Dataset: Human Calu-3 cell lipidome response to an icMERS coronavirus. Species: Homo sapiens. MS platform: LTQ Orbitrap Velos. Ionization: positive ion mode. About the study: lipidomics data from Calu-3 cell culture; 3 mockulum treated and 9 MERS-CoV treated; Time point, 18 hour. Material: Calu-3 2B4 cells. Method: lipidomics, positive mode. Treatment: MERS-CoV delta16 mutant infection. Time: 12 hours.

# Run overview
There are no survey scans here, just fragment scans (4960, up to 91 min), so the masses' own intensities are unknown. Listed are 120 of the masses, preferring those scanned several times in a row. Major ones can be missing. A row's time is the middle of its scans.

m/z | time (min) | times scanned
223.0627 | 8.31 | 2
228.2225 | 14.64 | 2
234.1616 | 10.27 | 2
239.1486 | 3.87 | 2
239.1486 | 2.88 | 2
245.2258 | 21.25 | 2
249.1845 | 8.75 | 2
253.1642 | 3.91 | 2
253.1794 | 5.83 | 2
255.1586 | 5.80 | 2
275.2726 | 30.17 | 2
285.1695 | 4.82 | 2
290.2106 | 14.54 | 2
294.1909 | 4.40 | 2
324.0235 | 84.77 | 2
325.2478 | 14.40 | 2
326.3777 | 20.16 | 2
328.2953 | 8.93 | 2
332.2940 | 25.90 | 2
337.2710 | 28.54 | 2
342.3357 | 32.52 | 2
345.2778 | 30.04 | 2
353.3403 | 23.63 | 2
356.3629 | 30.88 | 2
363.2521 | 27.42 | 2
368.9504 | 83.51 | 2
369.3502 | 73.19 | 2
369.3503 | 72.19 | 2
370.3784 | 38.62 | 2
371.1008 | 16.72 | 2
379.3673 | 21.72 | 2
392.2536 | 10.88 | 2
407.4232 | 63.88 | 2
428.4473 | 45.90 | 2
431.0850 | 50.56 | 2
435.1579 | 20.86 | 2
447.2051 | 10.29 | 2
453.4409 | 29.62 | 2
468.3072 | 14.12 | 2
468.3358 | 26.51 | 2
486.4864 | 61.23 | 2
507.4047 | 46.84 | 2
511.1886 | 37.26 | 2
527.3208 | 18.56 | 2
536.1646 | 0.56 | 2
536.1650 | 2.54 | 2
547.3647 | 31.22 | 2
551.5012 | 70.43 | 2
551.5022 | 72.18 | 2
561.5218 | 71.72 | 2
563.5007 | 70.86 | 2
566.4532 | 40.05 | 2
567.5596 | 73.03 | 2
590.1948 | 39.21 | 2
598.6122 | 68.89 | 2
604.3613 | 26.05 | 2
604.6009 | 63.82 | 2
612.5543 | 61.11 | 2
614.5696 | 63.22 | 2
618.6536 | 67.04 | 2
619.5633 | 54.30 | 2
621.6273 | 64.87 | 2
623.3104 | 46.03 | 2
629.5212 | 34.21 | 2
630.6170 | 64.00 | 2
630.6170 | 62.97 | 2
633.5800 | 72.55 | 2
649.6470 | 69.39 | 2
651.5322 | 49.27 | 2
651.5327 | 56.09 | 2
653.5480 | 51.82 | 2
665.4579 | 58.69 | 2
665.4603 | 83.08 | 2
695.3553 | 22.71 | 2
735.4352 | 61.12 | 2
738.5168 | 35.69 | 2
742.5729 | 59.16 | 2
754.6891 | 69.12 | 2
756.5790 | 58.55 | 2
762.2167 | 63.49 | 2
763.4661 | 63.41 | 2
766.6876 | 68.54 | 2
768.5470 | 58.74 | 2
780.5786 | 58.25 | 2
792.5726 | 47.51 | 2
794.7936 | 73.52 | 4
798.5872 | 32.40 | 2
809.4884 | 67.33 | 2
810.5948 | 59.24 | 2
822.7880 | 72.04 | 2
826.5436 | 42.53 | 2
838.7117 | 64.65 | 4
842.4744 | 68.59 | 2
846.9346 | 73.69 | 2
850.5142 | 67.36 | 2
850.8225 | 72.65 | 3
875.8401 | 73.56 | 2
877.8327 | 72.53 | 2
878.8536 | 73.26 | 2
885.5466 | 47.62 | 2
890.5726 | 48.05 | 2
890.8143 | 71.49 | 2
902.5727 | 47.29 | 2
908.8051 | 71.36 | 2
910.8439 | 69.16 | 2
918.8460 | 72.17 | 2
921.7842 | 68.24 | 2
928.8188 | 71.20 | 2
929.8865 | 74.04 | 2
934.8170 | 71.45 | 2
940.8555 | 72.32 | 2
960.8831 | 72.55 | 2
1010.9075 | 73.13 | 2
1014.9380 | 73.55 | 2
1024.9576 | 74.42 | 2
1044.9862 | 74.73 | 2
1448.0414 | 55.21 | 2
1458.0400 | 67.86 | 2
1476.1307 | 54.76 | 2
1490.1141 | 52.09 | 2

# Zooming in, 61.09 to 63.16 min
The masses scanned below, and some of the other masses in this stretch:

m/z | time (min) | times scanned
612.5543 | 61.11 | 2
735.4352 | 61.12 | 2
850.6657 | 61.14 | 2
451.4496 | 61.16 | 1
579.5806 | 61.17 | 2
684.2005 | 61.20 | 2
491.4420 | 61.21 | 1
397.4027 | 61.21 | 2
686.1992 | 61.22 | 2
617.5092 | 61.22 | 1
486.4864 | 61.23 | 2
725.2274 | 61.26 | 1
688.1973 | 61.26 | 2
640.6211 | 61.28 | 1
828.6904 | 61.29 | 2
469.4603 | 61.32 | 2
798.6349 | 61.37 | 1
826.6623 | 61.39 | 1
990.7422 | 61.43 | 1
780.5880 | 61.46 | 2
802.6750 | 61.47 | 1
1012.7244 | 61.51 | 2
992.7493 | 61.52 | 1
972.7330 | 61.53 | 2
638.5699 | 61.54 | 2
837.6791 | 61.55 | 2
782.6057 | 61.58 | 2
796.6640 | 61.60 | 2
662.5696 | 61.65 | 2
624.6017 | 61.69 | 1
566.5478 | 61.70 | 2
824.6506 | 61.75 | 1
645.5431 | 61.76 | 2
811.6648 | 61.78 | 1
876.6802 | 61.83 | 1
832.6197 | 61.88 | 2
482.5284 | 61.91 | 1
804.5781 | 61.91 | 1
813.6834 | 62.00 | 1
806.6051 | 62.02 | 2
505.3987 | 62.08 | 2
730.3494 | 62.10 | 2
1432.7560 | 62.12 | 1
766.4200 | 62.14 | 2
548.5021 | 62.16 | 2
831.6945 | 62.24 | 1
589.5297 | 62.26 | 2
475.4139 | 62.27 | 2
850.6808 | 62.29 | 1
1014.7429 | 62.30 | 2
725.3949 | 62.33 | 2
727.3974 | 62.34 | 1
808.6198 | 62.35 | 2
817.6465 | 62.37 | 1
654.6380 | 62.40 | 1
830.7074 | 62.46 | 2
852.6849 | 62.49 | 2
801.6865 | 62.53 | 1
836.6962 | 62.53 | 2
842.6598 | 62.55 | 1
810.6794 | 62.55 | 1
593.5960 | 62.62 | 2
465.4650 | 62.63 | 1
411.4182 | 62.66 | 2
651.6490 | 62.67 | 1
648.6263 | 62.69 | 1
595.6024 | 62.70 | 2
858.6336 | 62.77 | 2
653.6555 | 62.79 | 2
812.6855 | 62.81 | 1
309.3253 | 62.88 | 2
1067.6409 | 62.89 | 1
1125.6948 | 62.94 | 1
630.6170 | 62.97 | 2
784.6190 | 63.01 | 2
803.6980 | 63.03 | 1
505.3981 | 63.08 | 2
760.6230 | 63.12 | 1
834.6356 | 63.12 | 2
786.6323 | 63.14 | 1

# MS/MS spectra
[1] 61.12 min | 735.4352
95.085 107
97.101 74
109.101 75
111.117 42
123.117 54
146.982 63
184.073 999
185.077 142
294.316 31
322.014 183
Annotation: Small ions: 123.117 C9H15+, 109.101 C8H13+, 97.101 C7H13+, 95.085 C7H11+. Candidate ion formulas, none certain: C46H59N2O6+ 0.12. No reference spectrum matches.

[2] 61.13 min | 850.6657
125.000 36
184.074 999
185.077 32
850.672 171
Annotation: C50H93NO7P+; most likely C50H92NO7P as [M+H]+. No structure assigned.
Peak formulas, by exact mass:
- 184.074 C5H15NO4P+
- 850.672 precursor

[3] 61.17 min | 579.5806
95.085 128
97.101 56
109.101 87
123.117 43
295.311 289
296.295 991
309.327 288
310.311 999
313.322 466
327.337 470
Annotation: Likely N-[2-(heptadecanoylamino)ethyl]octadecanamide, CCCCCCCCCCCCCCCCCC(=O)NCCNC(=O)CCCCCCCCCCCCCCCC or a close isomer (C37H74N2O2, [M+H]+).
Peak formulas, by exact mass:
- 95.085 C7H11+
- 97.101 C7H13+
- 109.101 C8H13+
- 123.117 C9H15+
- 295.311 C19H39N2+
- 296.295 C19H38NO+
- 309.327 C20H41N2+
- 310.311 C20H40NO+
- 313.322 C19H41N2O+
- 327.337 C20H43N2O+

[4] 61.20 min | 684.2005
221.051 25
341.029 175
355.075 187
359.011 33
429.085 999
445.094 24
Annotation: Likely siloxane background ion. A better scan would help confirm this.

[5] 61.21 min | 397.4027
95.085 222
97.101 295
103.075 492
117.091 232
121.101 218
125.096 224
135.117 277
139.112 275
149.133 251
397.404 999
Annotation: Ion formula probably C26H53O2+. Class: Fatty Acyls.
Peak formulas, by exact mass:
- 95.085 C7H11+
- 97.101 C7H13+
- 103.075 C5H11O2+
- 117.091 C6H13O2+
- 121.101 C9H13+
- 125.096 C8H13O+
- 135.117 C10H15+
- 139.112 C9H15O+
- 149.133 C11H17+
- 397.404 precursor

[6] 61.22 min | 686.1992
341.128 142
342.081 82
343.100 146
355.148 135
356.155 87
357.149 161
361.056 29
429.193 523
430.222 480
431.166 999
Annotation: Likely siloxane background ion. A better scan would help confirm this.

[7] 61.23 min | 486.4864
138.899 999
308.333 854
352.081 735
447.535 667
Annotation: Ion formula probably C30H64NO3+.

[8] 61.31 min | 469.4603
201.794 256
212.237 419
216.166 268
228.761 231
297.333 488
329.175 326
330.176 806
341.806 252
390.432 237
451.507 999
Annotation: Ion formula probably C30H61O3+. A better scan would help confirm this.

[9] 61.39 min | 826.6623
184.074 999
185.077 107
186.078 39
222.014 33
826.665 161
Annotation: ether phosphatidylcholine; PC O-40:3; C48H92NO7P; [M+H]+.
Peak formulas, by exact mass:
- 184.074 C5H15NO4P+
- 826.665 precursor

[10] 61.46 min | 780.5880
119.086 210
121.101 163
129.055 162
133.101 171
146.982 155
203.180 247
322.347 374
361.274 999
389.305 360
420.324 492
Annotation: The ion is C45H83NO7P+. Class: Glycerophospholipids.
Peak formulas, by exact mass:
- 119.086 C9H11+
- 121.101 C9H13+
- 129.055 C6H9O3+
- 133.101 C10H13+
- 203.180 C15H23+
- 322.347 C22H44N+
- 361.274 C23H37O3+
- 389.305 C25H41O3+
- 420.324 C22H47NO4P+

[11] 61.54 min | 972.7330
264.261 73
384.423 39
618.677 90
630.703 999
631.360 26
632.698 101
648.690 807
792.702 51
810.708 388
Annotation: The ion is C54H102NO13+. A better scan would help confirm this.
Peak formulas, by exact mass:
- 810.708 C53H94O5+•

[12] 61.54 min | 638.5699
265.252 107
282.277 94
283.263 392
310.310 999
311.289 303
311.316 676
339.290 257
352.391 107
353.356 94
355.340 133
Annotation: The ion is C39H76NO5+. Class: Glycerolipids.
Peak formulas, by exact mass:
- 283.263 C18H35O2+
- 310.310 C20H40NO+
- 339.290 C21H39O3+

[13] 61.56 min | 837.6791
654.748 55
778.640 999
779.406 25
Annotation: The ion is C47H95N2NaO6P+. A better scan would help confirm this.

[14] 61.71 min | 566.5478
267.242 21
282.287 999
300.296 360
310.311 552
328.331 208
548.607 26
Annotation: Ion formula probably C36H72NO3+. A better scan would help confirm this. Much of the strong signal is not assigned to this ion.

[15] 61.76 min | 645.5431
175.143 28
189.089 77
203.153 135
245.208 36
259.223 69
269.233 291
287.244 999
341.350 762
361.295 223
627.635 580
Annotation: C41H73O5+; most likely C41H72O5 as [M+H]+. No structure assigned. Much of the strong signal is not assigned to this ion.

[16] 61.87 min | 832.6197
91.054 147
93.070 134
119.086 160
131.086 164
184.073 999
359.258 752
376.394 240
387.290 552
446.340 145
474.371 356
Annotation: Ion formula probably C49H87NO7P+.
Peak formulas, by exact mass:
- 91.054 C7H7+
- 93.070 C7H9+
- 119.086 C9H11+
- 131.086 C10H11+
- 184.073 C5H15NO4P+
- 359.258 C23H35O3+
- 376.394 C26H50N+
- 387.290 C25H39O3+
- 446.340 C24H49NO4P+
- 474.371 C26H53NO4P+

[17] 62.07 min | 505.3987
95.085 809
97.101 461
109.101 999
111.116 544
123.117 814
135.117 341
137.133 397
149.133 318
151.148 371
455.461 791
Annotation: Ion formula probably C30H53N2O4+. A better scan would help confirm this.
Peak formulas, by exact mass:
- 95.085 C7H11+
- 97.101 C7H13+
- 109.101 C8H13+
- 111.116 C8H15+
- 123.117 C9H15+
- 135.117 C10H15+
- 137.133 C10H17+
- 149.133 C11H17+
- 151.148 C11H19+

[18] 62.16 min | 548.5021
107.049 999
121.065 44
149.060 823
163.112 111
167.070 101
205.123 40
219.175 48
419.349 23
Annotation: Likely Irganox 1076, CCCCCCCCCCCCCCCCCCOC(=O)CCc1cc(C(C)(C)C)c(O)c(C(C)(C)C)c1 or a close isomer (C35H62O3, [M+NH4]+).
Peak formulas, by exact mass:
- 107.049 C7H7O+
- 121.065 C8H9O+
- 149.060 C9H9O2+
- 163.112 C11H15O+
- 167.070 C9H11O3+
- 219.175 C15H23O+

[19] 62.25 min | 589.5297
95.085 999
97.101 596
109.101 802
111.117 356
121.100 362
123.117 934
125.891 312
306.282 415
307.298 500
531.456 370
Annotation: Small ions: 123.117 C9H15+, 111.117 C8H15+, 109.101 C8H13+, 97.101 C7H13+, 95.085 C7H11+. Formula: undetermined. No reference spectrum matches.

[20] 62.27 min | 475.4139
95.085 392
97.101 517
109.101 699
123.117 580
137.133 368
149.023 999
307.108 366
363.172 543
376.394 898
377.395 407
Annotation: Ion formula probably C31H55O3+. A better scan would help confirm this.

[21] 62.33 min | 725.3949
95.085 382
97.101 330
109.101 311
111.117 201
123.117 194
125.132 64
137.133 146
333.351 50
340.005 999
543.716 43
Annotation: Small ions: 137.133 C10H17+, 125.132 C9H17+, 123.117 C9H15+, 111.117 C8H15+, 109.101 C8H13+, 97.101 C7H13+, 95.085 C7H11+. Formula: undetermined. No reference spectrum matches.

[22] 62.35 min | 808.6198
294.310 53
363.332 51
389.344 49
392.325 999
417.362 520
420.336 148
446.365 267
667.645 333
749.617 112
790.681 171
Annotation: The ion is C47H87NO7P+. A better scan would help confirm this.

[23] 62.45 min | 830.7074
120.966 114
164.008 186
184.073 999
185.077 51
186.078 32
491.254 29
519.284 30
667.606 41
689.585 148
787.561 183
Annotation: Likely the lipid SM 42:2;O2 (C47H93N2O6P, [M+NH4]+). Another ion of the same compound would help confirm this.
Peak formulas, by exact mass:
- 184.073 C5H15NO4P+
- 689.585 C40H82O6P+

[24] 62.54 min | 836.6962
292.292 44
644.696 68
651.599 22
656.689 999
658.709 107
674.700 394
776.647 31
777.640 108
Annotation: The ion is C50H94NO8+. A better scan would help confirm this.

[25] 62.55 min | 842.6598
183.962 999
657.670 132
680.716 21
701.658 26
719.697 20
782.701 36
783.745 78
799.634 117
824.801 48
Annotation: Ion formula probably C48H93NO8P+. A better scan would help confirm this. Much of the strong signal is not assigned to this ion.

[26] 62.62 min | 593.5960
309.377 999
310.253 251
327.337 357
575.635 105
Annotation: C38H77N2O2+; most likely C38H76N2O2 as [M+H]+. No structure assigned. Much of the strong signal is not assigned to this ion.

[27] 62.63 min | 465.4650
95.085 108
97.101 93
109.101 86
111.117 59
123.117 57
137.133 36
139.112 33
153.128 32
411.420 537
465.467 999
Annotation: Ion formula probably C31H61O2+. Another ion of the same compound would help confirm this.
Peak formulas, by exact mass:
- 95.085 C7H11+
- 97.101 C7H13+
- 109.101 C8H13+
- 111.117 C8H15+
- 123.117 C9H15+
- 137.133 C10H17+
- 139.112 C9H15O+
- 153.128 C10H17O+
- 411.420 C27H55O2+ (loss of C4H6)
- 465.467 precursor

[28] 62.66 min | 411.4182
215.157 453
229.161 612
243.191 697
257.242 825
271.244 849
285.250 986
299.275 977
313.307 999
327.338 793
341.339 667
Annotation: Ion formula probably C27H55O2+. A better scan would help confirm this. Much of the strong signal is not assigned to this ion.

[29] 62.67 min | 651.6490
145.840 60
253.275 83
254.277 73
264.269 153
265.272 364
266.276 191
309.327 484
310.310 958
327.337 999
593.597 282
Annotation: Likely inorganic or metal-containing ion. A better scan would help confirm this.

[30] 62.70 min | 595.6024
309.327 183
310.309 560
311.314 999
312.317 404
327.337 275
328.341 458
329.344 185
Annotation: Ion formula probably C38H77N2O2+. The selected precursor is its M+2 isotope peak.

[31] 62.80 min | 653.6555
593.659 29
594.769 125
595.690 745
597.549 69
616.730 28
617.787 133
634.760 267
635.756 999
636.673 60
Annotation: Likely inorganic or metal-containing ion.

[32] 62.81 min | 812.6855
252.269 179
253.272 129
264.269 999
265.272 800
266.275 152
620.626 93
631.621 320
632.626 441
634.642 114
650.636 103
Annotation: Likely the lipid HexCer 42:2;O2 (C48H91NO8, [M+H]+). The selected precursor is its M+2 isotope peak.

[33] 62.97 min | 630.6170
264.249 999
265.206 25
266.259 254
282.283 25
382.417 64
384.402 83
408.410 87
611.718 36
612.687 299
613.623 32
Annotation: The ion is C42H80NO2+. A better scan would help confirm this.

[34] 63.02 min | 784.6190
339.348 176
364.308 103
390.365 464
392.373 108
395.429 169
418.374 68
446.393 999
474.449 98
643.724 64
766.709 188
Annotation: The ion is C45H87NO7P+. A better scan would help confirm this.

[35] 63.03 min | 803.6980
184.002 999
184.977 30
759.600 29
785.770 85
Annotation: The ion is C46H96N2O6P+. A better scan would help confirm this.

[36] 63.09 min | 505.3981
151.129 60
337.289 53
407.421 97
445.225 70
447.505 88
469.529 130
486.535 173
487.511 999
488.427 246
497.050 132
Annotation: Ion formula probably C30H53N2O4+. A better scan would help confirm this.

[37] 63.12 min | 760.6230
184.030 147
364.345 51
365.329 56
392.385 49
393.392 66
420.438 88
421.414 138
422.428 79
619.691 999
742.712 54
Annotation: Ion formula probably C43H87NO7P+. A better scan would help confirm this. Much of the strong signal is not assigned to this ion.

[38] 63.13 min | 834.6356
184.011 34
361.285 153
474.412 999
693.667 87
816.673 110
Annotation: The ion is C49H89NO7P+. A better scan would help confirm this.

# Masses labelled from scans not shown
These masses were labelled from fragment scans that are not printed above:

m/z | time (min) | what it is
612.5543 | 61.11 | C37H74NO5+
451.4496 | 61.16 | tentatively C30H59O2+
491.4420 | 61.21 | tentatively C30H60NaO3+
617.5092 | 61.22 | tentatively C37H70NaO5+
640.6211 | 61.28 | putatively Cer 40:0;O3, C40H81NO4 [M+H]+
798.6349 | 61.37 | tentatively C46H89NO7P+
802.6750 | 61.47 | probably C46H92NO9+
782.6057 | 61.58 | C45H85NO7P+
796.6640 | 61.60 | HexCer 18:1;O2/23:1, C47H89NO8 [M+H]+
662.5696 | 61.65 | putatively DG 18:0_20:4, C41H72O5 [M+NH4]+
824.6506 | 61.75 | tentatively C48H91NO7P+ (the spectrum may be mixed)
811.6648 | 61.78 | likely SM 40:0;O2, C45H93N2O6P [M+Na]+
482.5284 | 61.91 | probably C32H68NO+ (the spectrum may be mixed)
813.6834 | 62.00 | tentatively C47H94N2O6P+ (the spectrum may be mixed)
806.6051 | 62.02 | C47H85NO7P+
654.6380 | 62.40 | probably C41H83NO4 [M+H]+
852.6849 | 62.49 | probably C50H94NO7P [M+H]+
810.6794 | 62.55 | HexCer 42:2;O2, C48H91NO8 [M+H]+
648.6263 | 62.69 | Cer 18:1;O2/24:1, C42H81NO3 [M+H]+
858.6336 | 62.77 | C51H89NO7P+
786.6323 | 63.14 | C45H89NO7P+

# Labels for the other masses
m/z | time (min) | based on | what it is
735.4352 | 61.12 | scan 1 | unknown
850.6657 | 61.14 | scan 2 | probably C50H92NO7P [M+H]+
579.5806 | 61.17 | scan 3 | likely N-[2-(heptadecanoylamino)ethyl]octadecanamide or an isomer, C37H74N2O2 [M+H]+, usually a lab contaminant
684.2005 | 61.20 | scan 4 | probably a siloxane background ion
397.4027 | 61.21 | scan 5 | tentatively C26H53O2+
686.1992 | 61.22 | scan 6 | probably a siloxane background ion
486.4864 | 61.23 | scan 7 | tentatively C30H64NO3+
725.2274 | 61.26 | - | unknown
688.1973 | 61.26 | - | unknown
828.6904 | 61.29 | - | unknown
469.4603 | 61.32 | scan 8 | tentatively C30H61O3+
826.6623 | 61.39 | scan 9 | PC O-40:3, C48H92NO7P [M+H]+
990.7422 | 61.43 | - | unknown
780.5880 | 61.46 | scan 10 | C45H83NO7P+
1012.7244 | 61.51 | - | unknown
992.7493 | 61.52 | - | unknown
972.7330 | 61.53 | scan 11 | probably C54H102NO13+
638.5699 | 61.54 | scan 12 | C39H76NO5+
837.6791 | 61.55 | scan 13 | probably C47H95N2NaO6P+
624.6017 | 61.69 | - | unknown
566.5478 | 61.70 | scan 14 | tentatively C36H72NO3+ (the spectrum may be mixed)
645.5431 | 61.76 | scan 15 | probably C41H72O5 [M+H]+ (the spectrum may be mixed)
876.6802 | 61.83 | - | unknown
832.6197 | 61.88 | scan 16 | tentatively C49H87NO7P+
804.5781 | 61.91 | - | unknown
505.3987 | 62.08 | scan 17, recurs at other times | tentatively C30H53N2O4+ (perhaps background, or a peak's tail)
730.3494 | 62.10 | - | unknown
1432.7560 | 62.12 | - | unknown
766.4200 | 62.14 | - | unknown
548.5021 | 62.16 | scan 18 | likely Irganox 1076 or an isomer, C35H62O3 [M+NH4]+, usually a lab contaminant
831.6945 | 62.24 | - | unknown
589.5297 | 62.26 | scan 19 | unknown
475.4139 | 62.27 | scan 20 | tentatively C31H55O3+
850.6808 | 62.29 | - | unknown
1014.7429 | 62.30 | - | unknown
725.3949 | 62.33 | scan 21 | unknown
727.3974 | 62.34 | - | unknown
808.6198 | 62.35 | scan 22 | probably C47H87NO7P+
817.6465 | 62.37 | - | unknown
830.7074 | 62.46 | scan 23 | likely SM 42:2;O2, C47H93N2O6P [M+NH4]+
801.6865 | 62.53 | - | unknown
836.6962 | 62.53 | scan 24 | probably C50H94NO8+
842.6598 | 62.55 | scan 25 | tentatively C48H93NO8P+ (the spectrum may be mixed)
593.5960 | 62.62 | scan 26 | probably C38H76N2O2 [M+H]+ (the spectrum may be mixed)
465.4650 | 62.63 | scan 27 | tentatively C31H61O2+
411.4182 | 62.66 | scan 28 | tentatively C27H55O2+ (the spectrum may be mixed)
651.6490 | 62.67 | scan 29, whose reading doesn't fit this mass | unknown
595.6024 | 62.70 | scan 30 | perhaps an isotope peak of C38H77N2O2+
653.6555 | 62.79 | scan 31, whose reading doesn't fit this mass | unknown
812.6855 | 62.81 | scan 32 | perhaps an isotope peak of C48H92NO8+
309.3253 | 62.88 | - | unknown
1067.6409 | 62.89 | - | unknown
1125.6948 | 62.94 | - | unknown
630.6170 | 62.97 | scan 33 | probably C42H80NO2+
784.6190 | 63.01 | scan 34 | probably C45H87NO7P+
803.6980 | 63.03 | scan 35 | probably C46H96N2O6P+
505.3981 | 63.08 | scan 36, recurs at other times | tentatively C30H53N2O4+ (perhaps background, or a peak's tail)
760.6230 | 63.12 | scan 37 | tentatively C43H87NO7P+ (the spectrum may be mixed)
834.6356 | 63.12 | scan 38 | probably C49H89NO7P+